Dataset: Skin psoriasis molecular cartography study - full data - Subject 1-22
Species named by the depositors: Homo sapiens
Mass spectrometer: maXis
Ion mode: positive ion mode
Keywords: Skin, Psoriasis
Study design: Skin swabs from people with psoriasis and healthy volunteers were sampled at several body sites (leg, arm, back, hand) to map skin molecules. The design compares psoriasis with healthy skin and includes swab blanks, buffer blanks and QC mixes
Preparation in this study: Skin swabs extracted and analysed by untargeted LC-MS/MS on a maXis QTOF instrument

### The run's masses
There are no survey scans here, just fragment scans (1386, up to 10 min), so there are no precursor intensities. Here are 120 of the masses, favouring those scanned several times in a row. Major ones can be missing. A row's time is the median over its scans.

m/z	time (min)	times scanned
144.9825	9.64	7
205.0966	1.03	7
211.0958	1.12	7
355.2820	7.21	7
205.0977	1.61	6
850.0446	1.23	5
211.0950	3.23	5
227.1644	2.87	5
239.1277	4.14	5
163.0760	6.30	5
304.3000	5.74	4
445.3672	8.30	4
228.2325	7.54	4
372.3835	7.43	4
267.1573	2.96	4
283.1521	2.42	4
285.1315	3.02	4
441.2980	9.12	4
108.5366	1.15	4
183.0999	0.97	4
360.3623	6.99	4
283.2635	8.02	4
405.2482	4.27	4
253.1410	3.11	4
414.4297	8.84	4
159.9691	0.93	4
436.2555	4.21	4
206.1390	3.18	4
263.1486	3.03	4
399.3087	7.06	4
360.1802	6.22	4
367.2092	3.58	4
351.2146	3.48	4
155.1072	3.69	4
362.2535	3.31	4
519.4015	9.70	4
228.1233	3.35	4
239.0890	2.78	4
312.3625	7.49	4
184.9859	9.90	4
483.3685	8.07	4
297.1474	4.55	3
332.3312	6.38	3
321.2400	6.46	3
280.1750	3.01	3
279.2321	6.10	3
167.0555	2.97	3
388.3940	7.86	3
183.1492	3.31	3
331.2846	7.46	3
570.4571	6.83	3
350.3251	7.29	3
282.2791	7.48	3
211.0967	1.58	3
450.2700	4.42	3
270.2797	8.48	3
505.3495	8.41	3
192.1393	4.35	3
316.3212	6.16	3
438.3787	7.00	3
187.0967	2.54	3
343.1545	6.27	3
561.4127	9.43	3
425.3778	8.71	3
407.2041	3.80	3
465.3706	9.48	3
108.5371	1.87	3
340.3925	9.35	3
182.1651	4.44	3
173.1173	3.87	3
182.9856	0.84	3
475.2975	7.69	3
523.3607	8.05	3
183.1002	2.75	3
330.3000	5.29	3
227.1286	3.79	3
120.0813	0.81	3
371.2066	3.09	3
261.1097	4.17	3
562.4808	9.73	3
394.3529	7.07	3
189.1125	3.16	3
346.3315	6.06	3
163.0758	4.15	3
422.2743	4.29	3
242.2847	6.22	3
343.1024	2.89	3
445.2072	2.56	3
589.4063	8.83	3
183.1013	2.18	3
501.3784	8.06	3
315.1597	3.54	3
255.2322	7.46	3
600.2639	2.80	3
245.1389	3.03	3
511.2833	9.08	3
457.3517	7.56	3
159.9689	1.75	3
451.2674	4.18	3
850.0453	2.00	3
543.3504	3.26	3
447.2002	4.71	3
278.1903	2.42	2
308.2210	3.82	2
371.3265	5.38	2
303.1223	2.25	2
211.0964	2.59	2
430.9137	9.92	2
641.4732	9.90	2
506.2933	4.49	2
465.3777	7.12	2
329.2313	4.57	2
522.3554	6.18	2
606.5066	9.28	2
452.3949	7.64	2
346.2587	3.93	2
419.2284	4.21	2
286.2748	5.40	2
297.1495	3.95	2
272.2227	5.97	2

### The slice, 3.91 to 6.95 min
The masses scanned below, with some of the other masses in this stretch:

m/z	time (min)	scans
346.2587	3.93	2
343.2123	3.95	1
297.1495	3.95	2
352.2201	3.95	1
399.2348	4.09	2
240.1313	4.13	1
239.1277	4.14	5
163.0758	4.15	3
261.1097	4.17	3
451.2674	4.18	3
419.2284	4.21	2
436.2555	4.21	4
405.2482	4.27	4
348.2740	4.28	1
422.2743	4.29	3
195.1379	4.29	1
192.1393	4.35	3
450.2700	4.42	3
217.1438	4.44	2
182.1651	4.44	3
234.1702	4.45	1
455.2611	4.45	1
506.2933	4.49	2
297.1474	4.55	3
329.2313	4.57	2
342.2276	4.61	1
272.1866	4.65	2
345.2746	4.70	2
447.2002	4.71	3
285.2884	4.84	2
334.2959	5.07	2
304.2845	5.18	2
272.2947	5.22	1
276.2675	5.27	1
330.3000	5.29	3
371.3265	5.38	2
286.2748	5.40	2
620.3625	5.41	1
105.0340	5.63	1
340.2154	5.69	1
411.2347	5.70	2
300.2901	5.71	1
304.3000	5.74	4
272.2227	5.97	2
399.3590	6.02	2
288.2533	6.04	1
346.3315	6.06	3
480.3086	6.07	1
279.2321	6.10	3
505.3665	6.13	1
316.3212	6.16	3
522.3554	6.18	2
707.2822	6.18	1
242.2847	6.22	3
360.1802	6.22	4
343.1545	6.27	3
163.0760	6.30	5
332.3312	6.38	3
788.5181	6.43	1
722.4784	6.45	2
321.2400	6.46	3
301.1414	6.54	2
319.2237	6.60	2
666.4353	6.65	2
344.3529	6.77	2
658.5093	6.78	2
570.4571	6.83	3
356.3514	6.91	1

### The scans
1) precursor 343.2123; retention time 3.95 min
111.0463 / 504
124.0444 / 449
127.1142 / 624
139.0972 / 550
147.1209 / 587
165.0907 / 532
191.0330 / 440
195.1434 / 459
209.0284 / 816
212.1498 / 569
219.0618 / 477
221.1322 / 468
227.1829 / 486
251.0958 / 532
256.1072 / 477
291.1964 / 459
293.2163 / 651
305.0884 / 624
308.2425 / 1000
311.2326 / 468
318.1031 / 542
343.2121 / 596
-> Tentative composition C18H31O6+. A better scan would help confirm this. Much of the strong signal is not assigned to this ion.

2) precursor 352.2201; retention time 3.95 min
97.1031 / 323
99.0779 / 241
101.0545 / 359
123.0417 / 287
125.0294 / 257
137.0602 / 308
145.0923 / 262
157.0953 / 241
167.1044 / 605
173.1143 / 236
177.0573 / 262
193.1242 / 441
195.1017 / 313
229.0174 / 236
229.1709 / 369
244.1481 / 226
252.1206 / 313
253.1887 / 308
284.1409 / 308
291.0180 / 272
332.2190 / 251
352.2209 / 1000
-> Tentative composition C16H31N3NaO4+. This spectrum alone may not be enough to confirm it.

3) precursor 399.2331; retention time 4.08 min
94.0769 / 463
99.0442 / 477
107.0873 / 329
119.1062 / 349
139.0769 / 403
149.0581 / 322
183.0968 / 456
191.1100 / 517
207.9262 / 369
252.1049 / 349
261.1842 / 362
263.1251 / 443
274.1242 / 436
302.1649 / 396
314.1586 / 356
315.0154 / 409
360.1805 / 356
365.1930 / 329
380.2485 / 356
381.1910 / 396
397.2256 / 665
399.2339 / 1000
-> Tentative composition C19H36NaO7+. This ion alone may not settle the call. Much of the strong signal is not assigned to this ion.

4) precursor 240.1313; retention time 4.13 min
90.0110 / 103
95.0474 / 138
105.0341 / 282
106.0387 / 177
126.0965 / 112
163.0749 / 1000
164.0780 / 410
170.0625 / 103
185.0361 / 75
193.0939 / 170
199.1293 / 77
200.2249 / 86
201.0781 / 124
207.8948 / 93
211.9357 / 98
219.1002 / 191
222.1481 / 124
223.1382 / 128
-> Tentative composition C13H19O4+. What was isolated is the M+1 isotope of that ion.

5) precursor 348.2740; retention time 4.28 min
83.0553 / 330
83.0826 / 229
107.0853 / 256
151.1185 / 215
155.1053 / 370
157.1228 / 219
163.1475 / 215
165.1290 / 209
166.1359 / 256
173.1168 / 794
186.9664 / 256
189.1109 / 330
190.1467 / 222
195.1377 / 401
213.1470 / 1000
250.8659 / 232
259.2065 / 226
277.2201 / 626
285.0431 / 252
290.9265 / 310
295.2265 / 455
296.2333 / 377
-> Tentative composition C18H38NO5+. Much of the strong signal is not assigned to this ion.

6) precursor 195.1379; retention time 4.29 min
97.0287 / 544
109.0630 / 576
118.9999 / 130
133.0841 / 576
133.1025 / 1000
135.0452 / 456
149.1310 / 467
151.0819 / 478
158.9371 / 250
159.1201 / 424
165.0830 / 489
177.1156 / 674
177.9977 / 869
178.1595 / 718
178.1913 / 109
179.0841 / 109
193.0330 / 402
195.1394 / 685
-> Tentative composition C12H19O2+. Much of the strong signal is not assigned to this ion.

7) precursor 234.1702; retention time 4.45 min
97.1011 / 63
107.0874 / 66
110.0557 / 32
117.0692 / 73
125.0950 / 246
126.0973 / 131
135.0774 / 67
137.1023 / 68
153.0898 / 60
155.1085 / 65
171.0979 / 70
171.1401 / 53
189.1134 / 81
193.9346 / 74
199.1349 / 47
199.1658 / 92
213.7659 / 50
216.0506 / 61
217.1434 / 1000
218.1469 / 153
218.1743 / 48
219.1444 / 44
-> Tentatively azelaic acid monoethyl ester, CCOC(=O)CCCCCCCC(=O)O (C11H20O4, [M+NH4]+). A better scan would help confirm this.
Candidates for C11H20O4 [M+NH4]+, with the chance of each:
- azelaic acid monoethyl ester, CCOC(=O)CCCCCCCC(=O)O 0.58
- something else 0.42
Assigned peaks:
- 217.1434: C11H21O4+ (loss of NH3)
- 189.1134: C9H17O4+ (loss of C2H7N)
- 153.0898: C9H13O2+
- 125.0950: C8H13O+
- 117.0692: C9H9+
- 97.1011: C7H13+

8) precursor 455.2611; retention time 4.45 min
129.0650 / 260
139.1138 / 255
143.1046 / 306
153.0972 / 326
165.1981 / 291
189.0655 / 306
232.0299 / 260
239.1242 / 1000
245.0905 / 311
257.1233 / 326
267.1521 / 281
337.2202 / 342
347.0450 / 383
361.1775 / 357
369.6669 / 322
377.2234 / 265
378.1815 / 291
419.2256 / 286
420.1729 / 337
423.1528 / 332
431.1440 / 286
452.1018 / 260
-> Comes out with scan 7, and the two masses fit one molecule, C11H20O4, as [M+NH4]+ there and [2M+Na]+ here. So this ion is probably C22H40NaO8+.

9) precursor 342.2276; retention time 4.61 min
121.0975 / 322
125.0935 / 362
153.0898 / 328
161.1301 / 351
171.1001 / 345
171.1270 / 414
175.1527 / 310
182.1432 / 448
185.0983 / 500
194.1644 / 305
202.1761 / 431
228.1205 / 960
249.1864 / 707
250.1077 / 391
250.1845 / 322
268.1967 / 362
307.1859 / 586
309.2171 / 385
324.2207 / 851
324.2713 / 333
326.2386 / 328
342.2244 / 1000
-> Tentative composition C18H32NO5+. Much of the strong signal is not assigned to this ion.

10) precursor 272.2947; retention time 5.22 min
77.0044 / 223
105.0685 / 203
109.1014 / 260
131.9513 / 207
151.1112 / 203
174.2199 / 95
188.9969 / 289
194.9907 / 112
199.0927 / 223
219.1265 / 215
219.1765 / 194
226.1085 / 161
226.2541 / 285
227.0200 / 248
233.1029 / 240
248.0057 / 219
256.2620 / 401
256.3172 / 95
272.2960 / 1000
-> Tentative composition C17H38NO+. Much of the strong signal is not assigned to this ion.

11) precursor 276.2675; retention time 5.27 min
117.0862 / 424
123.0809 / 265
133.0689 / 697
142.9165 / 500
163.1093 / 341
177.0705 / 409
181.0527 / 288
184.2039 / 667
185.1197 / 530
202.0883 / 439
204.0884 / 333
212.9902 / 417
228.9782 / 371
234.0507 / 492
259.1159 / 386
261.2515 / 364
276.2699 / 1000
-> Tentative composition C19H34N+. A better scan would help confirm this. Much of the strong signal is not assigned to this ion.

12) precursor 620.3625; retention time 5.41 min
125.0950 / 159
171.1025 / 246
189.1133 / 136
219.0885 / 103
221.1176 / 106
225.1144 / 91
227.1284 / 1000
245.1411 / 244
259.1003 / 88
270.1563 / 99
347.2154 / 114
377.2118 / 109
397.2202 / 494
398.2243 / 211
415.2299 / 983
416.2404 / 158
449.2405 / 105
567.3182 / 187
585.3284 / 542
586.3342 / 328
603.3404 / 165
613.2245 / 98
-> Ion formula C30H54NO12+; adduct and structure open.
Assigned peaks:
- 603.3404: C30H51O12+ (loss of NH3)
- 586.3342: C30H50O11+•
- 585.3284: C30H49O11+ (loss of H2O + NH3)
- 567.3182: C30H47O10+ (loss of 2 H2O + NH3)
- 449.2405: C21H37O10+
- 416.2404: C21H36O8+•
- 415.2299: C21H35O8+
- 397.2202: C21H33O7+
- 270.1563: C10H24NO7+
- 259.1003: C8H19O9+
- 245.1411: C15H19NO2+•
- 227.1284: C12H19O4+
- 221.1176: C13H17O3+
- 219.0885: C12H13NO3+•
- 189.1133: C9H17O4+
- 171.1025: C9H15O3+
- 125.0950: C8H13O+

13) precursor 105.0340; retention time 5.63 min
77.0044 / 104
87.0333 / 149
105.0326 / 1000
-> Tentative composition C7H5O+. A better scan would help confirm this.

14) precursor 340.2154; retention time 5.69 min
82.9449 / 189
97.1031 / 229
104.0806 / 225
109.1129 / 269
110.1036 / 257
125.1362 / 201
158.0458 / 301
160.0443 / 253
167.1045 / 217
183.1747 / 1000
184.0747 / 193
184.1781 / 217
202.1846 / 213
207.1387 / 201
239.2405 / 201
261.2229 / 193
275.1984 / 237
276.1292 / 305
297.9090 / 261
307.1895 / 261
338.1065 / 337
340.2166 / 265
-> Small ions: 104.0806 C3H10N3O+.

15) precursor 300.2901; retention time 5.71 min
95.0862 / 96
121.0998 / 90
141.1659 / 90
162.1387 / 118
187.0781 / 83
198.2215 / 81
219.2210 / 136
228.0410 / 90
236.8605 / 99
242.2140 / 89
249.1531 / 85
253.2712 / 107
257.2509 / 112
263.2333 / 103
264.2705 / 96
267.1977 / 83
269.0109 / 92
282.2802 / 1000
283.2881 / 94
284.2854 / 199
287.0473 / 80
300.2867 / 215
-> Ion formula C18H38NO2+; adduct and structure open.
Assigned peaks:
- 300.2867: C18H38NO2+ (precursor)
- 282.2802: C18H36NO+ (loss of H2O)
- 198.2215: C13H28N+
- 95.0862: C7H11+

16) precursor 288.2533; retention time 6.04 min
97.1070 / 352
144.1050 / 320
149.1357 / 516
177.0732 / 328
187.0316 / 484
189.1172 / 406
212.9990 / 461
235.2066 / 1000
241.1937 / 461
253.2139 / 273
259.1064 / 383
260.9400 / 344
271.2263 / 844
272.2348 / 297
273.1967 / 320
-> Ion formula C16H34NO3+; adduct and structure open. Much of the strong signal is not assigned to this ion.

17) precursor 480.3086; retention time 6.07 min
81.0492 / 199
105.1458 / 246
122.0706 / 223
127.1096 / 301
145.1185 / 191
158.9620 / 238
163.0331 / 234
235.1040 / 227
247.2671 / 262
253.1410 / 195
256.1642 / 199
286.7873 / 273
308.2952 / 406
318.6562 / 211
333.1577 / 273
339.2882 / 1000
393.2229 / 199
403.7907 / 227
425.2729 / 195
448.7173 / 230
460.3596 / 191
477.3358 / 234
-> Level 3: LPE 18:1 | C23H46NO7P | [M+H]+.
Assigned peaks:
- 339.2882: C21H39O3+
- 308.2952: C20H38NO+

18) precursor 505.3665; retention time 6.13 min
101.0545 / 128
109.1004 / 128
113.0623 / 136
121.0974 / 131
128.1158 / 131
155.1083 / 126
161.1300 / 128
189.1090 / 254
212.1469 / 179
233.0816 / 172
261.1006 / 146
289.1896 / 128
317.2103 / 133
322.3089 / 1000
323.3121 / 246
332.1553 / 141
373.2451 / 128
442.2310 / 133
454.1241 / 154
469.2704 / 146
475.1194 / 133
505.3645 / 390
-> Tentative composition C26H53N2O5S+.

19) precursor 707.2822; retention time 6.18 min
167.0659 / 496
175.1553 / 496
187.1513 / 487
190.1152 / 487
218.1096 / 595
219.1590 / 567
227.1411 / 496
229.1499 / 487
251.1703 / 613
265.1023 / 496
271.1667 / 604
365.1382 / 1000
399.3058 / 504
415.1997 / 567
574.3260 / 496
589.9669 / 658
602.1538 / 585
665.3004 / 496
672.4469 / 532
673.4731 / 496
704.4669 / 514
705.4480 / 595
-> [2M+Na]+ of C20H22O5; a weak lead is Di(propylene glycol) dibenzoate, CC(COCC(C)OC(=O)c1ccccc1)OC(=O)c1ccccc1 or something close to it. This ion alone may not settle the call.
Assigned peaks:
- 415.1997: C29H28NaO+
- 399.3058: C30H39+
- 271.1667: C16H24NaO2+
- 219.1590: C11H23O4+
- 218.1096: C17H14+•

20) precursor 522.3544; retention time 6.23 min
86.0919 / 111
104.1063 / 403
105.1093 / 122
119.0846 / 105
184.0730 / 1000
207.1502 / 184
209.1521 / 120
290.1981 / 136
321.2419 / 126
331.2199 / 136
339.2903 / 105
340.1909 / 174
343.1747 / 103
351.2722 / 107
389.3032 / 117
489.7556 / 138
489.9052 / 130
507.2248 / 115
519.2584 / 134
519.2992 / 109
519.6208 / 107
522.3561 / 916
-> lysophosphatidylcholine; LPC 18:1; C26H52NO7P; [M+H]+.
Assigned peaks:
- 522.3561: C26H53NO7P+ (precursor)
- 389.3032: C25H41O3+
- 339.2903: C21H39O3+
- 209.1521: C13H21O2+
- 184.0730: C5H15NO4P+
- 119.0846: C9H11+
- 104.1063: C5H14NO+

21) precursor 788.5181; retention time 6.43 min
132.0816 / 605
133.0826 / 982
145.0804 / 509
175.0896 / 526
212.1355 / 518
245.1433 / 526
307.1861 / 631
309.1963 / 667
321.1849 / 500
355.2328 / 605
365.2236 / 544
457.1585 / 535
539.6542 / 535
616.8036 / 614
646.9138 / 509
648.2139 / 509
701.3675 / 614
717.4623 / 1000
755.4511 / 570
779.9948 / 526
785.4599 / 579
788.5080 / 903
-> Tentative composition C39H75NNaO13+. This ion alone may not settle the call.

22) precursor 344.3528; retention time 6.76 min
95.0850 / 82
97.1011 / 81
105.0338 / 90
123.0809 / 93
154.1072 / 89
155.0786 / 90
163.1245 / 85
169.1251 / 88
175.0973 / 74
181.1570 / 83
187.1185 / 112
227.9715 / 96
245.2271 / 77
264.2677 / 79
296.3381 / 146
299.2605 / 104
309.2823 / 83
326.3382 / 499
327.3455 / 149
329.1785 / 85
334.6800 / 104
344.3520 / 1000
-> Tentative composition C21H46NO2+. A better scan would help confirm this.

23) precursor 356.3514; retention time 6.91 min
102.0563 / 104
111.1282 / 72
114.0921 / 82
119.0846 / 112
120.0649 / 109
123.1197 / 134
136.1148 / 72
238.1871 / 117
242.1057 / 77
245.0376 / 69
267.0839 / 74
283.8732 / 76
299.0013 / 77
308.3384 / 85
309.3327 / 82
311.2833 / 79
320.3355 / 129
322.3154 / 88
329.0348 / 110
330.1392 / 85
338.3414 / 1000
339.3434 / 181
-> Likely formula C22H45NO2 ([M+H]+, ion C22H46NO2+).
Assigned peaks:
- 338.3414: C22H44NO+ (loss of H2O)
- 119.0846: C9H11+
- 114.0921: C6H12NO+

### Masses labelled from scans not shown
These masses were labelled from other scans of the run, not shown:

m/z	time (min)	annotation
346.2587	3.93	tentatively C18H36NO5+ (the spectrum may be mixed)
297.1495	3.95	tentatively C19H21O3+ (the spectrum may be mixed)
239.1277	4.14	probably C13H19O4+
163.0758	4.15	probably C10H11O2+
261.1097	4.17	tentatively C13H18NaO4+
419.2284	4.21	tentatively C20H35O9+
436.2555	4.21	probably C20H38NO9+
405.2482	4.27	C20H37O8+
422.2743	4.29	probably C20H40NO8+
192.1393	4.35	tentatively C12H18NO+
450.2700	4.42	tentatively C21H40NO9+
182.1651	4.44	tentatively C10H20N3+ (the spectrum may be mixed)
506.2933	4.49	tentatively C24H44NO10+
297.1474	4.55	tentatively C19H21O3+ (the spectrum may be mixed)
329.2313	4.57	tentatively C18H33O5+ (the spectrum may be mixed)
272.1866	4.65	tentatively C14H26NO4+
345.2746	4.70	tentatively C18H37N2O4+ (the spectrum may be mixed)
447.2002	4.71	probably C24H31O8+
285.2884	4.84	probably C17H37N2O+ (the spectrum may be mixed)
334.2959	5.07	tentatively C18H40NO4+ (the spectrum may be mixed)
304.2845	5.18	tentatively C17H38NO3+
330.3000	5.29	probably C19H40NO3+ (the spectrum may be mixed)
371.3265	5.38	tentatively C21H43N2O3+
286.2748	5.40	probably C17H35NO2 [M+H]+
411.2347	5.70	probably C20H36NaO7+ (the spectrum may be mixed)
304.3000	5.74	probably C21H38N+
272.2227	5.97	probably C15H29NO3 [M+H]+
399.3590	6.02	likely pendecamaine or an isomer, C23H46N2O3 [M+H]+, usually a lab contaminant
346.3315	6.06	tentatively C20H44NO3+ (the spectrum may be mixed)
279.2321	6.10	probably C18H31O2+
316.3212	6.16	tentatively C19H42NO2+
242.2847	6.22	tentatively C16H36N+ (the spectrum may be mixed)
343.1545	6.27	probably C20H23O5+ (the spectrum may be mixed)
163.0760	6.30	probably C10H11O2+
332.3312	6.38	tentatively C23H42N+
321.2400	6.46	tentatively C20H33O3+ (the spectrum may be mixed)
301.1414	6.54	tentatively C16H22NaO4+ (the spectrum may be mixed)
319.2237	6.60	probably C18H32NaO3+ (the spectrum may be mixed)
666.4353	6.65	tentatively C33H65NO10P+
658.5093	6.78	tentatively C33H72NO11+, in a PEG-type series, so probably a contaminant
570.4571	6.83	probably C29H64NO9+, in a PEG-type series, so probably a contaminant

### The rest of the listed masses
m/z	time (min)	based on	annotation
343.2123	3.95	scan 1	tentatively C18H31O6+ (the spectrum may be mixed)
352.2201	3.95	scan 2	tentatively C16H31N3NaO4+
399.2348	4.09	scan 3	tentatively C19H36NaO7+ (the spectrum may be mixed)
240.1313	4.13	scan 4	perhaps an isotope peak of C13H19O4+
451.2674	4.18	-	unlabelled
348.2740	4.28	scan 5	tentatively C18H38NO5+ (the spectrum may be mixed)
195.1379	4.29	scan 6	tentatively C12H19O2+ (the spectrum may be mixed)
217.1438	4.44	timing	probably [M+H]+ of the molecule that gives 234.1702 (tentatively azelaic acid monoethyl ester)
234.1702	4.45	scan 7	tentatively azelaic acid monoethyl ester, C11H20O4 [M+NH4]+
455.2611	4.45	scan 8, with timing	probably [2M+Na]+ of the molecule that gives 234.1702 (tentatively azelaic acid monoethyl ester)
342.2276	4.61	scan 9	tentatively C18H32NO5+ (the spectrum may be mixed)
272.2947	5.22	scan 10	tentatively C17H38NO+ (the spectrum may be mixed)
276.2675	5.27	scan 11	tentatively C19H34N+ (the spectrum may be mixed)
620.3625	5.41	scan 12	C30H54NO12+
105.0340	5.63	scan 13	tentatively C7H5O+
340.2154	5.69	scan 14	unlabelled
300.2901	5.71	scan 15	C18H38NO2+
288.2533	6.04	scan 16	probably C16H34NO3+ (the spectrum may be mixed)
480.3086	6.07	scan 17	LPE 18:1, C23H46NO7P [M+H]+
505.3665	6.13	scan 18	tentatively C26H53N2O5S+
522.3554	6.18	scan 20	LPC 18:1, C26H52NO7P [M+H]+
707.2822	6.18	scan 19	tentatively Di(propylene glycol) dibenzoate or an isomer, C20H22O5 [2M+Na]+, usually a lab contaminant
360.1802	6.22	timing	probably [M+NH4]+ of the molecule that gives 707.2822 (tentatively Di(propylene glycol) dibenzoate or an isomer), usually a lab contaminant
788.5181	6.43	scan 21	tentatively C39H75NNaO13+
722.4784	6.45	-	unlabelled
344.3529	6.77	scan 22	tentatively C21H46NO2+
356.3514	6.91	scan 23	probably C22H45NO2 [M+H]+

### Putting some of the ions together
- At 4.45 min, 3 masses probably come from one molecule, tentatively azelaic acid monoethyl ester (C11H20O4): 234.1702 [M+NH4]+, 217.1438 [M+H]+ and 455.2611 [2M+Na]+.
- At 6.18 min, 2 masses probably come from one molecule, tentatively Di(propylene glycol) dibenzoate or an isomer (C20H22O5), usually a lab contaminant: 707.2822 [2M+Na]+ and 360.1802 [M+NH4]+.